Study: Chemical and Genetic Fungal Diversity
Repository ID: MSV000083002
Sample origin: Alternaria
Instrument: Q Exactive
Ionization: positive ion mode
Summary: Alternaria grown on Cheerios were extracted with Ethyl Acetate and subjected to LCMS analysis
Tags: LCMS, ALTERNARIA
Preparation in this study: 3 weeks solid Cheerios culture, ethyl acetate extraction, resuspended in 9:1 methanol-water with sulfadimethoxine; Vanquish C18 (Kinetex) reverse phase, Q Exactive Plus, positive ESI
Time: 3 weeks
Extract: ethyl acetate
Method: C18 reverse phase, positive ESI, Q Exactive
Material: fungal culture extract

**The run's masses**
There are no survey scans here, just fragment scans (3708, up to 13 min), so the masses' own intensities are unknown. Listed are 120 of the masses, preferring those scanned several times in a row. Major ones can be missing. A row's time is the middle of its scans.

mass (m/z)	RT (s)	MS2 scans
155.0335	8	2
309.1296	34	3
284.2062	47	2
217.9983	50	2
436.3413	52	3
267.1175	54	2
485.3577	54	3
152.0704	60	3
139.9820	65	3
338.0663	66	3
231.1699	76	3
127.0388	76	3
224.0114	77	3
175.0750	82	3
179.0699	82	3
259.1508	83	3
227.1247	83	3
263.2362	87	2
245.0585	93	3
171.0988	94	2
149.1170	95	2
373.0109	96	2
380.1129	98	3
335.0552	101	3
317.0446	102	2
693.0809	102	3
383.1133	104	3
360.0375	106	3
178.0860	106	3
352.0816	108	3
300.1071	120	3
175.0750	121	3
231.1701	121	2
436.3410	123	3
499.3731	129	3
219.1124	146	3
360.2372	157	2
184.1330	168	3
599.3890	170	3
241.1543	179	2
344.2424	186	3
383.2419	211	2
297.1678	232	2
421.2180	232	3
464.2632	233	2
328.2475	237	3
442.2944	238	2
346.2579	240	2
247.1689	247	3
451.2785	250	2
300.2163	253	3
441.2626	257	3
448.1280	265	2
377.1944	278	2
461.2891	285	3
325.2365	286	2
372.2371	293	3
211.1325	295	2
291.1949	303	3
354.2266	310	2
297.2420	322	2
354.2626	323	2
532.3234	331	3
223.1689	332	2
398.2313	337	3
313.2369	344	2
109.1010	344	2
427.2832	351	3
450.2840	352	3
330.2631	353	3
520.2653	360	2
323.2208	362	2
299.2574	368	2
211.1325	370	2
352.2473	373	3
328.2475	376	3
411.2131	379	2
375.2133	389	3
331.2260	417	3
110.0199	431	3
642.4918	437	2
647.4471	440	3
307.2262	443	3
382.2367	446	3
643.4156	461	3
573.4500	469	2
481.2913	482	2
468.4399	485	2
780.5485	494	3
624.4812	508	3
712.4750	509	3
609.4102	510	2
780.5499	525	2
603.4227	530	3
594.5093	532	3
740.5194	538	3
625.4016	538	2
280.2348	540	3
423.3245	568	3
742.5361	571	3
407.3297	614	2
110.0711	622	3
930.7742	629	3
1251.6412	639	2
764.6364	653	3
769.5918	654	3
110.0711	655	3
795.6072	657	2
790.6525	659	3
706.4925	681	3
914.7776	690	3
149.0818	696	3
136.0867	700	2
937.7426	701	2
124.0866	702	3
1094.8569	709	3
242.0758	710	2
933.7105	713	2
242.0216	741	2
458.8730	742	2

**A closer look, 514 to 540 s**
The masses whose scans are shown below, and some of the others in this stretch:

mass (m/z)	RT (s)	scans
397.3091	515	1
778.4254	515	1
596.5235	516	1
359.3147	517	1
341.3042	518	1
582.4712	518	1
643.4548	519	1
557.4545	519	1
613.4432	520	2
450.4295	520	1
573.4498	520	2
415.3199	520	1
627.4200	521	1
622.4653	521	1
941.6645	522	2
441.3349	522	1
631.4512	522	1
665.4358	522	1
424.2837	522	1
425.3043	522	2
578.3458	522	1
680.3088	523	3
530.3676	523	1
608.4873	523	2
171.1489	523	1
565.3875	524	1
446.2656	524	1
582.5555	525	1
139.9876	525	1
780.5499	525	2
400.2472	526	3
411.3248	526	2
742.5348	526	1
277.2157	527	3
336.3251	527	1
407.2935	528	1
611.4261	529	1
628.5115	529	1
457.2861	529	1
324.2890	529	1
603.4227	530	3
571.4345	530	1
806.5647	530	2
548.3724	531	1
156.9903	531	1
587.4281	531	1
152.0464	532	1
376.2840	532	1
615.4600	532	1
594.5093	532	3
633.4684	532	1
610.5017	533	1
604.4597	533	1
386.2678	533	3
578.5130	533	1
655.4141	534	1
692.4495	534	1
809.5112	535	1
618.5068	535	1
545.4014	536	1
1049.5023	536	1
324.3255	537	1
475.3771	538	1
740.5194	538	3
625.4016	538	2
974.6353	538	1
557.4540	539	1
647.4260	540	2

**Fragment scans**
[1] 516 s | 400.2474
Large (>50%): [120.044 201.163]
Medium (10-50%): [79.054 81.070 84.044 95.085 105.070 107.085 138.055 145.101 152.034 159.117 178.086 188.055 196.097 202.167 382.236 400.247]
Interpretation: C24H33NO4, [M+H]+: Altersetin or an isomer (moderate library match). CC=CC=CC1C=CC2CC(C)CCC2C1(C)C(O)=C1C(=O)C(C(C)O)N=C1O Alternative with the same formula: CC=CC=CC1C=CC2CC(C)CCC2C1(C)C(=O)c1c(O)[nH]c(C(C)O)c1O.
Peaks: 79.054: C6H7+ | 81.070: C6H9+ | 84.044: C4H6NO+ | 95.085: C7H11+ | 105.070: C8H9+ | 107.085: C8H11+ | 145.101: C11H13+ | 152.034: C7H6NO3+ | 159.117: C12H15+ | 178.086: C10H12NO2+ | 196.097: C10H14NO3+ | 201.163: C15H21+ | 400.247: C24H34NO4+ (precursor)

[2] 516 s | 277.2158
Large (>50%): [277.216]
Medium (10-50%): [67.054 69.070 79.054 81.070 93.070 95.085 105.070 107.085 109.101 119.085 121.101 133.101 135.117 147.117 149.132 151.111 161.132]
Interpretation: Composition C18H29O2+; not identified further. Estimated probability 1.00.
Peaks: 67.054: C5H7+ | 69.070: C5H9+ | 79.054: C6H7+ | 81.070: C6H9+ | 93.070: C7H9+ | 95.085: C7H11+ | 105.070: C8H9+ | 107.085: C8H11+ | 109.101: C8H13+ | 119.085: C9H11+ | 135.117: C10H15+ | 147.117: C11H15+ | 149.132: C11H17+ | 151.111: C10H15O+ | 161.132: C12H17+ | 277.216: C18H29O2+ (precursor)

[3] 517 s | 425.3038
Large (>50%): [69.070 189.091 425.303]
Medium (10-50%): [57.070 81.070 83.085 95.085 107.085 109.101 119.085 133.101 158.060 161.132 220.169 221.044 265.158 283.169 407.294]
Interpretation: Composition C28H41O3+; not identified further. Estimated probability 1.00.
Peaks: 57.070: C4H9+ | 69.070: C5H9+ | 81.070: C6H9+ | 83.085: C6H11+ | 95.085: C7H11+ | 107.085: C8H11+ | 109.101: C8H13+ | 119.085: C9H11+ | 161.132: C12H17+ | 189.091: C12H13O2+ | 265.158: C19H21O+ | 283.169: C19H23O2+ | 407.294: C28H39O2+ (loss of H2O) | 425.303: C28H41O3+ (precursor)

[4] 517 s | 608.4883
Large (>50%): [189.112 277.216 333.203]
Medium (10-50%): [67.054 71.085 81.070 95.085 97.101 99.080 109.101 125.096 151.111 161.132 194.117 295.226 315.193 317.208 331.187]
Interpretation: Low-mass fragments fit 161.132 C12H17+, 151.111 C10H15O+, 125.096 C8H13O+, 109.101 C8H13+, 99.080 C6H11O+, 97.101 C7H13+, 95.085 C7H11+, 81.070 C6H9+, 71.085 C5H11+, 67.054 C5H7+. Formula: undetermined. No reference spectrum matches.

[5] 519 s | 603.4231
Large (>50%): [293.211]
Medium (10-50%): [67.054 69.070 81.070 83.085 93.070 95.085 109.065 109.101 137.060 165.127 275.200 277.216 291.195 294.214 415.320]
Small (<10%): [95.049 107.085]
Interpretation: Ion formula probably C36H59O7+. Estimated probability 0.77.
Peaks: 67.054: C5H7+ | 69.070: C5H9+ | 81.070: C6H9+ | 83.085: C6H11+ | 93.070: C7H9+ | 95.049: C6H7O+ | 95.085: C7H11+ | 107.085: C8H11+ | 109.065: C7H9O+ | 109.101: C8H13+ | 137.060: C8H9O2+ | 165.127: C11H17O+ | 275.200: C18H27O2+ | 277.216: C18H29O2+ | 291.195: C18H27O3+ | 293.211: C18H29O3+ | 415.320: C27H43O3+

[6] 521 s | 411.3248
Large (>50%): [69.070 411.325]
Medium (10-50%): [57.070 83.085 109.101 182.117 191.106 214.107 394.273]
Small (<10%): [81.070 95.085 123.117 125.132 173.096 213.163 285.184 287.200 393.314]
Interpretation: Ion C28H43O2+, likely [M+H]+ of C28H42O2; structure open. This scan alone may not settle the call. Estimated probability 0.82.
Peaks: 57.070: C4H9+ | 69.070: C5H9+ | 81.070: C6H9+ | 83.085: C6H11+ | 95.085: C7H11+ | 109.101: C8H13+ | 123.117: C9H15+ | 125.132: C9H17+ | 173.096: C12H13O+ | 191.106: C12H15O2+ | 213.163: C16H21+ | 285.184: C19H25O2+ | 287.200: C19H27O2+ | 393.314: C28H41O+ (loss of H2O) | 411.325: C28H43O2+ (precursor)
Ranked candidates: CC(C)C(C)C=CC(C)C1CCC2C3=C(CCC21C)C1(C)CCC(O)CC1=CC3=O as [M+H]+ 0.29 | Ergosterol peroxide, CC(C)C(C)C=CC(C)C1CCC2C1(C)CCC1C23C=CC2(CC(O)CCC12C)OO3 as [M+H-H2O]+ 0.04 | not listed 0.67

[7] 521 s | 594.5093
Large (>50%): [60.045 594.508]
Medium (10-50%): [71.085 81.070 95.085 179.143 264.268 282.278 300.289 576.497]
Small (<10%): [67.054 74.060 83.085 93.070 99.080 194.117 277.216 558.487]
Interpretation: The ion is best explained as C36H68NO5+.
Peaks: 60.045: C2H6NO+ | 67.054: C5H7+ | 71.085: C5H11+ | 74.060: C3H8NO+ | 81.070: C6H9+ | 83.085: C6H11+ | 93.070: C7H9+ | 95.085: C7H11+ | 99.080: C6H11O+ | 179.143: C12H19O+ | 194.117: C11H16NO2+ | 264.268: C18H34N+ | 277.216: C18H29O2+ | 282.278: C18H36NO+ | 300.289: C18H38NO2+ | 558.487: C36H64NO3+ (loss of 2 H2O) | 576.497: C36H66NO4+ (loss of H2O) | 594.508: C36H68NO5+ (precursor)

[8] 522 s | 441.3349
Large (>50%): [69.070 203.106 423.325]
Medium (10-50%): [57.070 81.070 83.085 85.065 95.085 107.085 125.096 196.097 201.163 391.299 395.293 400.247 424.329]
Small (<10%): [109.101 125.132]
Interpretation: Composition C29H45O3+; not identified further. Estimated probability 1.00.
Peaks: 57.070: C4H9+ | 69.070: C5H9+ | 81.070: C6H9+ | 83.085: C6H11+ | 85.065: C5H9O+ | 95.085: C7H11+ | 107.085: C8H11+ | 109.101: C8H13+ | 125.096: C8H13O+ | 125.132: C9H17+ | 201.163: C15H21+ | 203.106: C13H15O2+ | 391.299: C28H39O+ | 395.293: C27H39O2+ (loss of C2H6O) | 423.325: C29H43O2+ (loss of H2O)

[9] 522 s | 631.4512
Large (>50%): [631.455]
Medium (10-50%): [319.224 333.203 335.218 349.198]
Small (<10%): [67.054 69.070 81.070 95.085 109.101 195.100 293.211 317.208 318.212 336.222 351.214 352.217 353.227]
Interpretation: Ion formula probably C36H64NaO7+. This scan alone may not settle the call. Estimated probability 0.62.
Peaks: 67.054: C5H7+ | 69.070: C5H9+ | 81.070: C6H9+ | 95.085: C7H11+ | 109.101: C8H13+ | 195.100: C9H16NaO3+ | 293.211: C18H29O3+ | 317.208: C18H30NaO3+ | 319.224: C18H32NaO3+ | 333.203: C18H30NaO4+ | 335.218: C18H32NaO4+ | 349.198: C18H30NaO5+ | 351.214: C18H32NaO5+ | 631.455: C36H64NaO7+ (precursor)

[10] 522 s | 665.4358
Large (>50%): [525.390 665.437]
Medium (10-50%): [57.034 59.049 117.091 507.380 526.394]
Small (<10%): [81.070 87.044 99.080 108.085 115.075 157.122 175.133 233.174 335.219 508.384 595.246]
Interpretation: Ranked ion formulas (unconfirmed): C36H61N2O9+, score 0.77. If right, neutral C36H60N2O9, [M+H]+. Assuming C36H61N2O9+: assigned ions: 525.390 C29H53N2O6+, 507.380 C29H51N2O5+, 233.174 C12H25O4+, 175.133 C9H19O3+, 157.122 C9H17O2+, 117.091 C6H13O2+, 115.075 C6H11O2+, 99.080 C6H11O+, 87.044 C4H7O2+, 81.070 C6H9+, 59.049 C3H7O+, 57.034 C3H5O+. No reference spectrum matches.

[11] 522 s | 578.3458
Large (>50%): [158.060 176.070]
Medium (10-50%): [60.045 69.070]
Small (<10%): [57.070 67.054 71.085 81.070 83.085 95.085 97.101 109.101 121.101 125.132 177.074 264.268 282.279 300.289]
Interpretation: Ranked ion formulas (unconfirmed): C35H48NO6+, score 0.64. Assuming C35H48NO6+: assigned product ions: 300.289 C18H38NO2+, 282.279 C18H36NO+, 176.070 C10H10NO2+, 158.060 C10H8NO+, 125.132 C9H17+, 109.101 C8H13+, 95.085 C7H11+, 83.085 C6H11+, 81.070 C6H9+, 71.085 C5H11+, 69.070 C5H9+, 67.054 C5H7+, 60.045 C2H6NO+, 57.070 C4H9+. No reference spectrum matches.

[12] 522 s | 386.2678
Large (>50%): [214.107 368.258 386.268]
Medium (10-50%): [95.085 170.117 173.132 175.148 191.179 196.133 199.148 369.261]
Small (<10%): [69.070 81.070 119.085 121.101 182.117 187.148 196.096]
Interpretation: Ion C24H36NO3+, likely [M+H]+ of C24H35NO3; structure open. Estimated probability 0.90.
Peaks: 69.070: C5H9+ | 81.070: C6H9+ | 95.085: C7H11+ | 119.085: C9H11+ | 170.117: C9H16NO2+ | 173.132: C13H17+ | 175.148: C13H19+ | 182.117: C10H16NO2+ | 187.148: C14H19+ | 191.179: C14H23+ | 196.096: C10H14NO3+ | 196.133: C11H18NO2+ | 199.148: C15H19+ | 368.258: C24H34NO2+ (loss of H2O) | 386.268: C24H36NO3+ (precursor)

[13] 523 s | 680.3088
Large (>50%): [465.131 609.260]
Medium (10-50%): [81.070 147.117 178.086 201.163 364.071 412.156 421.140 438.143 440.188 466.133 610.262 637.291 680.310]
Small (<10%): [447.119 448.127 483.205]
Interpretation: Low-mass fragments fit 147.117 C11H15+, 81.070 C6H9+. Formula: undetermined. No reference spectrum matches.

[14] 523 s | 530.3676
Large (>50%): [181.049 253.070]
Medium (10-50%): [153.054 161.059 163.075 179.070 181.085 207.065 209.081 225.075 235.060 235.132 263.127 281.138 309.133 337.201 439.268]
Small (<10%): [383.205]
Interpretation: Ion C28H52NO8+, likely [M+NH4]+ of C28H48O8; structure open. Estimated probability 0.87.
Peaks: 153.054: C8H9O3+ | 161.059: C10H9O2+ | 163.075: C10H11O2+ | 179.070: C10H11O3+ | 181.049: C9H9O4+ | 181.085: C10H13O3+ | 207.065: C11H11O4+ | 209.081: C11H13O4+ | 225.075: C11H13O5+ | 235.060: C12H11O5+ | 235.132: C14H19O3+ | 253.070: C12H13O6+ | 263.127: C15H19O4+ | 281.138: C15H21O5+

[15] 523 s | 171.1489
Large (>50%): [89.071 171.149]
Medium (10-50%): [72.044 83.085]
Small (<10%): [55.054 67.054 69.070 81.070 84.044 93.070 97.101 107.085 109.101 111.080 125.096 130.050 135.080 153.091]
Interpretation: Ion C9H19N2O+, likely [M+H]+ of C9H18N2O; structure open. Estimated probability 0.93.
Peaks: 55.054: C4H7+ | 72.044: C3H6NO+ (loss of C6H13N) | 83.085: C6H11+ (loss of C3H8N2O) | 84.044: C4H6NO+ (loss of C5H13N) | 89.071: C3H9N2O+ (loss of C6H10) | 97.101: C7H13+ (loss of C2H6N2O) | 171.149: C9H19N2O+ (precursor)
Ranked candidates for C9H18N2O [M+H]+: 3-Cyclohexyl-1,1-dimethylurea, CN(C)C(=O)NC1CCCCC1 0.14 | not listed 0.86

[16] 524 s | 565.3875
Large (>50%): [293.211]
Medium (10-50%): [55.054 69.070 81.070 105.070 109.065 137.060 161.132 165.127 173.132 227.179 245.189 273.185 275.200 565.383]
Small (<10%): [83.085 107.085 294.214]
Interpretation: Ion formula probably C36H53O5+. Estimated probability 0.59.
Peaks: 55.054: C4H7+ | 69.070: C5H9+ | 81.070: C6H9+ | 83.085: C6H11+ | 105.070: C8H9+ | 107.085: C8H11+ | 109.065: C7H9O+ | 137.060: C8H9O2+ | 161.132: C12H17+ | 165.127: C11H17O+ | 173.132: C13H17+ | 227.179: C17H23+ | 245.189: C17H25O+ | 273.185: C18H25O2+ | 275.200: C18H27O2+ | 293.211: C18H29O3+ | 565.383: C36H53O5+ (precursor)

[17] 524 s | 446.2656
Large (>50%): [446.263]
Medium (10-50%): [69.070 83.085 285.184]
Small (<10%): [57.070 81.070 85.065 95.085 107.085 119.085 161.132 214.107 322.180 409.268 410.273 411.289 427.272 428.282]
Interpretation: Low-mass fragments fit 161.132 C12H17+, 119.085 C9H11+, 107.085 C8H11+, 95.085 C7H11+, 85.065 C5H9O+, 83.085 C6H11+, 81.070 C6H9+, 69.070 C5H9+, 57.070 C4H9+. Ranked ion formulas (unconfirmed): C22H41NO6P+, score 0.28. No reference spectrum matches.

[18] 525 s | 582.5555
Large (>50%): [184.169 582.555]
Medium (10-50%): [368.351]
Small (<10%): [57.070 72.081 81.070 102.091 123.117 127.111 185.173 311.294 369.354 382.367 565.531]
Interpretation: Ion formula probably C35H72N3O3+. This scan alone may not settle the call. Estimated probability 0.72.
Peaks: 102.091: C5H12NO+ | 123.117: C9H15+ | 127.111: C8H15O+ | 184.169: C11H22NO+ | 311.294: C20H39O2+ | 368.351: C23H46NO2+ | 382.367: C24H48NO2+ | 582.555: C35H72N3O3+ (precursor)

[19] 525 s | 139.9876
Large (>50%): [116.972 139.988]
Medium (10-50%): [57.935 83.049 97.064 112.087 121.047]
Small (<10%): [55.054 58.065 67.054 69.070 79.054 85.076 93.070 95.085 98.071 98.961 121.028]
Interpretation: Formula: undetermined. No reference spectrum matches.

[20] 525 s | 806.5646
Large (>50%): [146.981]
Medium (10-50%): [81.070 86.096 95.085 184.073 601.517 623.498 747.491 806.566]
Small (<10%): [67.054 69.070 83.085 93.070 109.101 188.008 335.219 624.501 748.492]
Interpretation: Ion C44H82NNaO8P+, likely [M+Na]+ of C44H82NO8P; structure open. Estimated probability 0.84. Likely class: Glycerophospholipids.
Peaks: 67.054: C5H7+ | 69.070: C5H9+ | 81.070: C6H9+ | 83.085: C6H11+ | 86.096: C5H12N+ | 93.070: C7H9+ | 95.085: C7H11+ | 109.101: C8H13+ | 146.981: C2H5NaO4P+ | 188.008: C4H8NNaO4P+ | 335.219: C18H32NaO4+ | 747.491: C41H73NaO8P+ (loss of C3H9N) | 806.566: C44H82NNaO8P+ (precursor)

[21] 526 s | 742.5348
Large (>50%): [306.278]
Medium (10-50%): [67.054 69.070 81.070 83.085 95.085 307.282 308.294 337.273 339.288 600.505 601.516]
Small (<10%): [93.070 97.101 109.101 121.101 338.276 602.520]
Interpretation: phosphatidylethanolamine; PE 36:3; C41H76NO8P; [M+H]+.
Peaks: 67.054: C5H7+ | 69.070: C5H9+ | 81.070: C6H9+ | 83.085: C6H11+ | 93.070: C7H9+ | 95.085: C7H11+ | 97.101: C7H13+ | 109.101: C8H13+ | 306.278: C20H36NO+ | 308.294: C20H38NO+ | 337.273: C21H37O3+ | 339.288: C21H39O3+ | 601.516: C39H69O4+

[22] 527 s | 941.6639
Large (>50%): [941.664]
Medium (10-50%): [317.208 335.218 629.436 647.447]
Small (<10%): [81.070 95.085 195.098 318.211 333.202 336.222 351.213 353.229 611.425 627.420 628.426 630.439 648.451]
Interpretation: Low-mass fragments fit 95.085 C7H11+, 81.070 C6H9+. Formula: undetermined. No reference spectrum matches.

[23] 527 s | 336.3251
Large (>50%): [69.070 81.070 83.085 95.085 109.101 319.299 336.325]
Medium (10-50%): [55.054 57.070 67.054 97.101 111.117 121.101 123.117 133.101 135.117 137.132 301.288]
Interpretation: Ion C22H42NO+, likely [M+H]+ of C22H41NO; structure open. Estimated probability 0.93.
Peaks: 55.054: C4H7+ | 57.070: C4H9+ | 67.054: C5H7+ | 69.070: C5H9+ | 81.070: C6H9+ | 83.085: C6H11+ | 95.085: C7H11+ | 97.101: C7H13+ | 109.101: C8H13+ | 111.117: C8H15+ | 123.117: C9H15+ | 135.117: C10H15+ | 137.132: C10H17+ | 301.288: C22H37+ (loss of H2O + NH3) | 319.299: C22H39O+ (loss of NH3) | 336.325: C22H42NO+ (precursor)

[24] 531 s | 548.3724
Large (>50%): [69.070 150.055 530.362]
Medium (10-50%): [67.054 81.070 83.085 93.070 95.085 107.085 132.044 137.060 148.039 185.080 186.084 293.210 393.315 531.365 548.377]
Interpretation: Ion formula probably C35H50NO4+. Estimated probability 0.81.
Peaks: 67.054: C5H7+ | 69.070: C5H9+ | 81.070: C6H9+ | 83.085: C6H11+ | 93.070: C7H9+ | 95.085: C7H11+ | 107.085: C8H11+ | 132.044: C8H6NO+ | 137.060: C8H9O2+ | 148.039: C8H6NO2+ | 150.055: C8H8NO2+ | 185.080: C9H13O4+ | 293.210: C18H29O3+ | 393.315: C28H41O+ | 530.362: C35H48NO3+ (loss of H2O) | 548.377: C35H50NO4+ (precursor)

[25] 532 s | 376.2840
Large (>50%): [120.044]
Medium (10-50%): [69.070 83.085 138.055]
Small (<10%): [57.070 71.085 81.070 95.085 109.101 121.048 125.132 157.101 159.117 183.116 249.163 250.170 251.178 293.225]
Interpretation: Composition C23H38NO3+; not identified further. Estimated probability 1.00. Likely class: Benzene and substituted derivatives.
Peaks: 57.070: C4H9+ | 69.070: C5H9+ | 81.070: C6H9+ | 83.085: C6H11+ | 95.085: C7H11+ | 109.101: C8H13+ | 120.044: C7H6NO+ | 125.132: C9H17+ | 138.055: C7H8NO2+ | 157.101: C12H13+ | 159.117: C12H15+

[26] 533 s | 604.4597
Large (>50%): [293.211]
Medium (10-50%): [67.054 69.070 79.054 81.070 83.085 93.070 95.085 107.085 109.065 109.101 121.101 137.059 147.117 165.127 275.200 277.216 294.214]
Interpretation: Low-mass fragments fit 165.127 C11H17O+, 147.117 C11H15+, 137.059 C8H9O2+, 109.101 C8H13+, 109.065 C7H9O+, 107.085 C8H11+, 95.085 C7H11+, 93.070 C7H9+, 83.085 C6H11+, 81.070 C6H9+, 79.054 C6H7+, 69.070 C5H9+, 67.054 C5H7+. Ranked ion formulas (unconfirmed): C33H66NO6S+, score 0.14. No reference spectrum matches.

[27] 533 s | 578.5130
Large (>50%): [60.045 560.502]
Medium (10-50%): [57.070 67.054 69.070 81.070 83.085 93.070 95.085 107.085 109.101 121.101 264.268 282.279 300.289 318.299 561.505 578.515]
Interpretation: Composition C36H68NO4+; not identified further. Estimated probability 1.00.
Peaks: 57.070: C4H9+ | 60.045: C2H6NO+ | 67.054: C5H7+ | 69.070: C5H9+ | 81.070: C6H9+ | 83.085: C6H11+ | 93.070: C7H9+ | 95.085: C7H11+ | 107.085: C8H11+ | 109.101: C8H13+ | 264.268: C18H34N+ | 282.279: C18H36NO+ | 300.289: C18H38NO2+ | 318.299: C18H40NO3+ | 560.502: C36H66NO3+ (loss of H2O) | 578.515: C36H68NO4+ (precursor)

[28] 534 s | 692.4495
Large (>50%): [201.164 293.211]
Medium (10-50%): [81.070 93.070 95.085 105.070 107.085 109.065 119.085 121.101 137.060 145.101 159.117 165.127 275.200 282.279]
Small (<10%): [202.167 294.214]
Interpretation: Low-mass fragments fit 165.127 C11H17O+, 159.117 C12H15+, 145.101 C11H13+, 137.060 C8H9O2+, 119.085 C9H11+, 109.065 C7H9O+, 107.085 C8H11+, 105.070 C8H9+, 95.085 C7H11+, 93.070 C7H9+, 81.070 C6H9+. Ranked ion formulas (unconfirmed): C42H62NO7+, score 0.19. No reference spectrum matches.

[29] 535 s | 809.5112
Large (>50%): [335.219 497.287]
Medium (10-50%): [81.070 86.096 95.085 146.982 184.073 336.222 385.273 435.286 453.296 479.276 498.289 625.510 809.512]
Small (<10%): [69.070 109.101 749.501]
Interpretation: Low-mass fragments fit 109.101 C8H13+, 95.085 C7H11+, 86.096 C5H12N+, 81.070 C6H9+, 69.070 C5H9+. Formula: undetermined. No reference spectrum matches.

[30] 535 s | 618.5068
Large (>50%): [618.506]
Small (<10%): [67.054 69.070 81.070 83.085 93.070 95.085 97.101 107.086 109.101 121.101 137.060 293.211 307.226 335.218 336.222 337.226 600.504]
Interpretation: Low-mass fragments fit 137.060 C8H9O2+, 109.101 C8H13+, 107.086 C8H11+, 97.101 C7H13+, 95.085 C7H11+, 93.070 C7H9+, 83.085 C6H11+, 81.070 C6H9+, 69.070 C5H9+, 67.054 C5H7+. Formula: undetermined. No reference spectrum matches.

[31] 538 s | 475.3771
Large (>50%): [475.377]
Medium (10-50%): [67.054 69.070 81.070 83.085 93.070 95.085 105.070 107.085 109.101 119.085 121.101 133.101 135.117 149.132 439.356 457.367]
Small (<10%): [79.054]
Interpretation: Composition C30H51O4+; not identified further. Estimated probability 0.99.
Peaks: 67.054: C5H7+ | 69.070: C5H9+ | 79.054: C6H7+ | 81.070: C6H9+ | 83.085: C6H11+ | 93.070: C7H9+ | 95.085: C7H11+ | 105.070: C8H9+ | 107.085: C8H11+ | 109.101: C8H13+ | 119.085: C9H11+ | 135.117: C10H15+ | 149.132: C11H17+ | 439.356: C30H47O2+ (loss of 2 H2O) | 457.367: C30H49O3+ (loss of H2O) | 475.377: C30H51O4+ (precursor)

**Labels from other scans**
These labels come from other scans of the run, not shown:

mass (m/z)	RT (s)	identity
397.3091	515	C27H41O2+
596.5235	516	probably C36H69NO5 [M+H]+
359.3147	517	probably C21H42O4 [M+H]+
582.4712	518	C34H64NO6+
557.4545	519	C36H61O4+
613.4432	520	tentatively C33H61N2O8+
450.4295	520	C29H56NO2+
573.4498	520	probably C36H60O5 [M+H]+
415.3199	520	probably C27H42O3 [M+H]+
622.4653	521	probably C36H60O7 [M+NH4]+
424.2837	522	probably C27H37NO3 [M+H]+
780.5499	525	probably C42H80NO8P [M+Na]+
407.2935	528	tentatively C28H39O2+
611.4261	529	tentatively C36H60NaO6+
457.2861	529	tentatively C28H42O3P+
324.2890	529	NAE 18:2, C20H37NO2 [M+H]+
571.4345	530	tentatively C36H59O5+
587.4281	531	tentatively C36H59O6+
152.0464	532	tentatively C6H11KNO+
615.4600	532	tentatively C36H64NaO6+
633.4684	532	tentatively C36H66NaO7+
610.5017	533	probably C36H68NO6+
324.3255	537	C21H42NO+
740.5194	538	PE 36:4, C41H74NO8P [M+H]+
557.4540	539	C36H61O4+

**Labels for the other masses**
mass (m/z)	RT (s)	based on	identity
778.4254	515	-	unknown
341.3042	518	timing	probably [M+H-H2O]+ of the molecule that gives 359.3147 (C21H42O4)
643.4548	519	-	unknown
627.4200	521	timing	probably [M+Na]+ of the molecule that gives 622.4653 (C36H60O7)
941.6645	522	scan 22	unknown
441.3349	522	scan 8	C29H45O3+
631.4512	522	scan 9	tentatively C36H64NaO7+
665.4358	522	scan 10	unknown
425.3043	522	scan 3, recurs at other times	C28H41O3+ (perhaps background, or a peak's tail)
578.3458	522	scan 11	unknown
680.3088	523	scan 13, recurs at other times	unknown (perhaps background, or a peak's tail)
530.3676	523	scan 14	probably C28H48O8 [M+NH4]+
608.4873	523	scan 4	unknown
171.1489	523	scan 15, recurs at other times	probably C9H18N2O [M+H]+ (perhaps background, or a peak's tail)
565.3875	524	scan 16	tentatively C36H53O5+
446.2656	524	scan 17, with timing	probably [M+Na]+ of the molecule that gives 424.2837 (C27H37NO3)
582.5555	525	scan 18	tentatively C35H72N3O3+
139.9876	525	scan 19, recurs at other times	unknown (perhaps background, or a peak's tail)
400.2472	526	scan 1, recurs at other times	tentatively Altersetin or an isomer, C24H33NO4 [M+H]+ (perhaps background, or a peak's tail)
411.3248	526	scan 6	probably C28H42O2 [M+H]+
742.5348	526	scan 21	PE 36:3, C41H76NO8P [M+H]+
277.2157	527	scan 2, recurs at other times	C18H29O2+ (perhaps background, or a peak's tail)
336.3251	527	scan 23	probably C22H41NO [M+H]+
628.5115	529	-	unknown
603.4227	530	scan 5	tentatively C36H59O7+
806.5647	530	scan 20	probably C44H82NO8P [M+Na]+
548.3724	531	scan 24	tentatively C35H50NO4+
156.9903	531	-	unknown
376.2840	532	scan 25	C23H38NO3+
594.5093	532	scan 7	C36H68NO5+
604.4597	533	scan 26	unknown
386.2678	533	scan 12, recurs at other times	probably C24H35NO3 [M+H]+ (perhaps background, or a peak's tail)
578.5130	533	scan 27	C36H68NO4+
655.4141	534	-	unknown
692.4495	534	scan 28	unknown
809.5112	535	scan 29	unknown
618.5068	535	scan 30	unknown
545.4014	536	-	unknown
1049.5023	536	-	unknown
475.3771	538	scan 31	C30H51O4+
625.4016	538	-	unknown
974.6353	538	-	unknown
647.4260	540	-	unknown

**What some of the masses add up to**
- At 517 s, 2 masses probably come from one molecule, C21H42O4: 359.3147 [M+H]+ and 341.3042 [M+H-H2O]+.
- At 521 s, 2 masses probably come from one molecule, C36H60O7: 622.4653 [M+NH4]+ and 627.4200 [M+Na]+.
- At 522 s, 2 masses probably come from one molecule, C27H37NO3: 424.2837 [M+H]+ and 446.2656 [M+Na]+.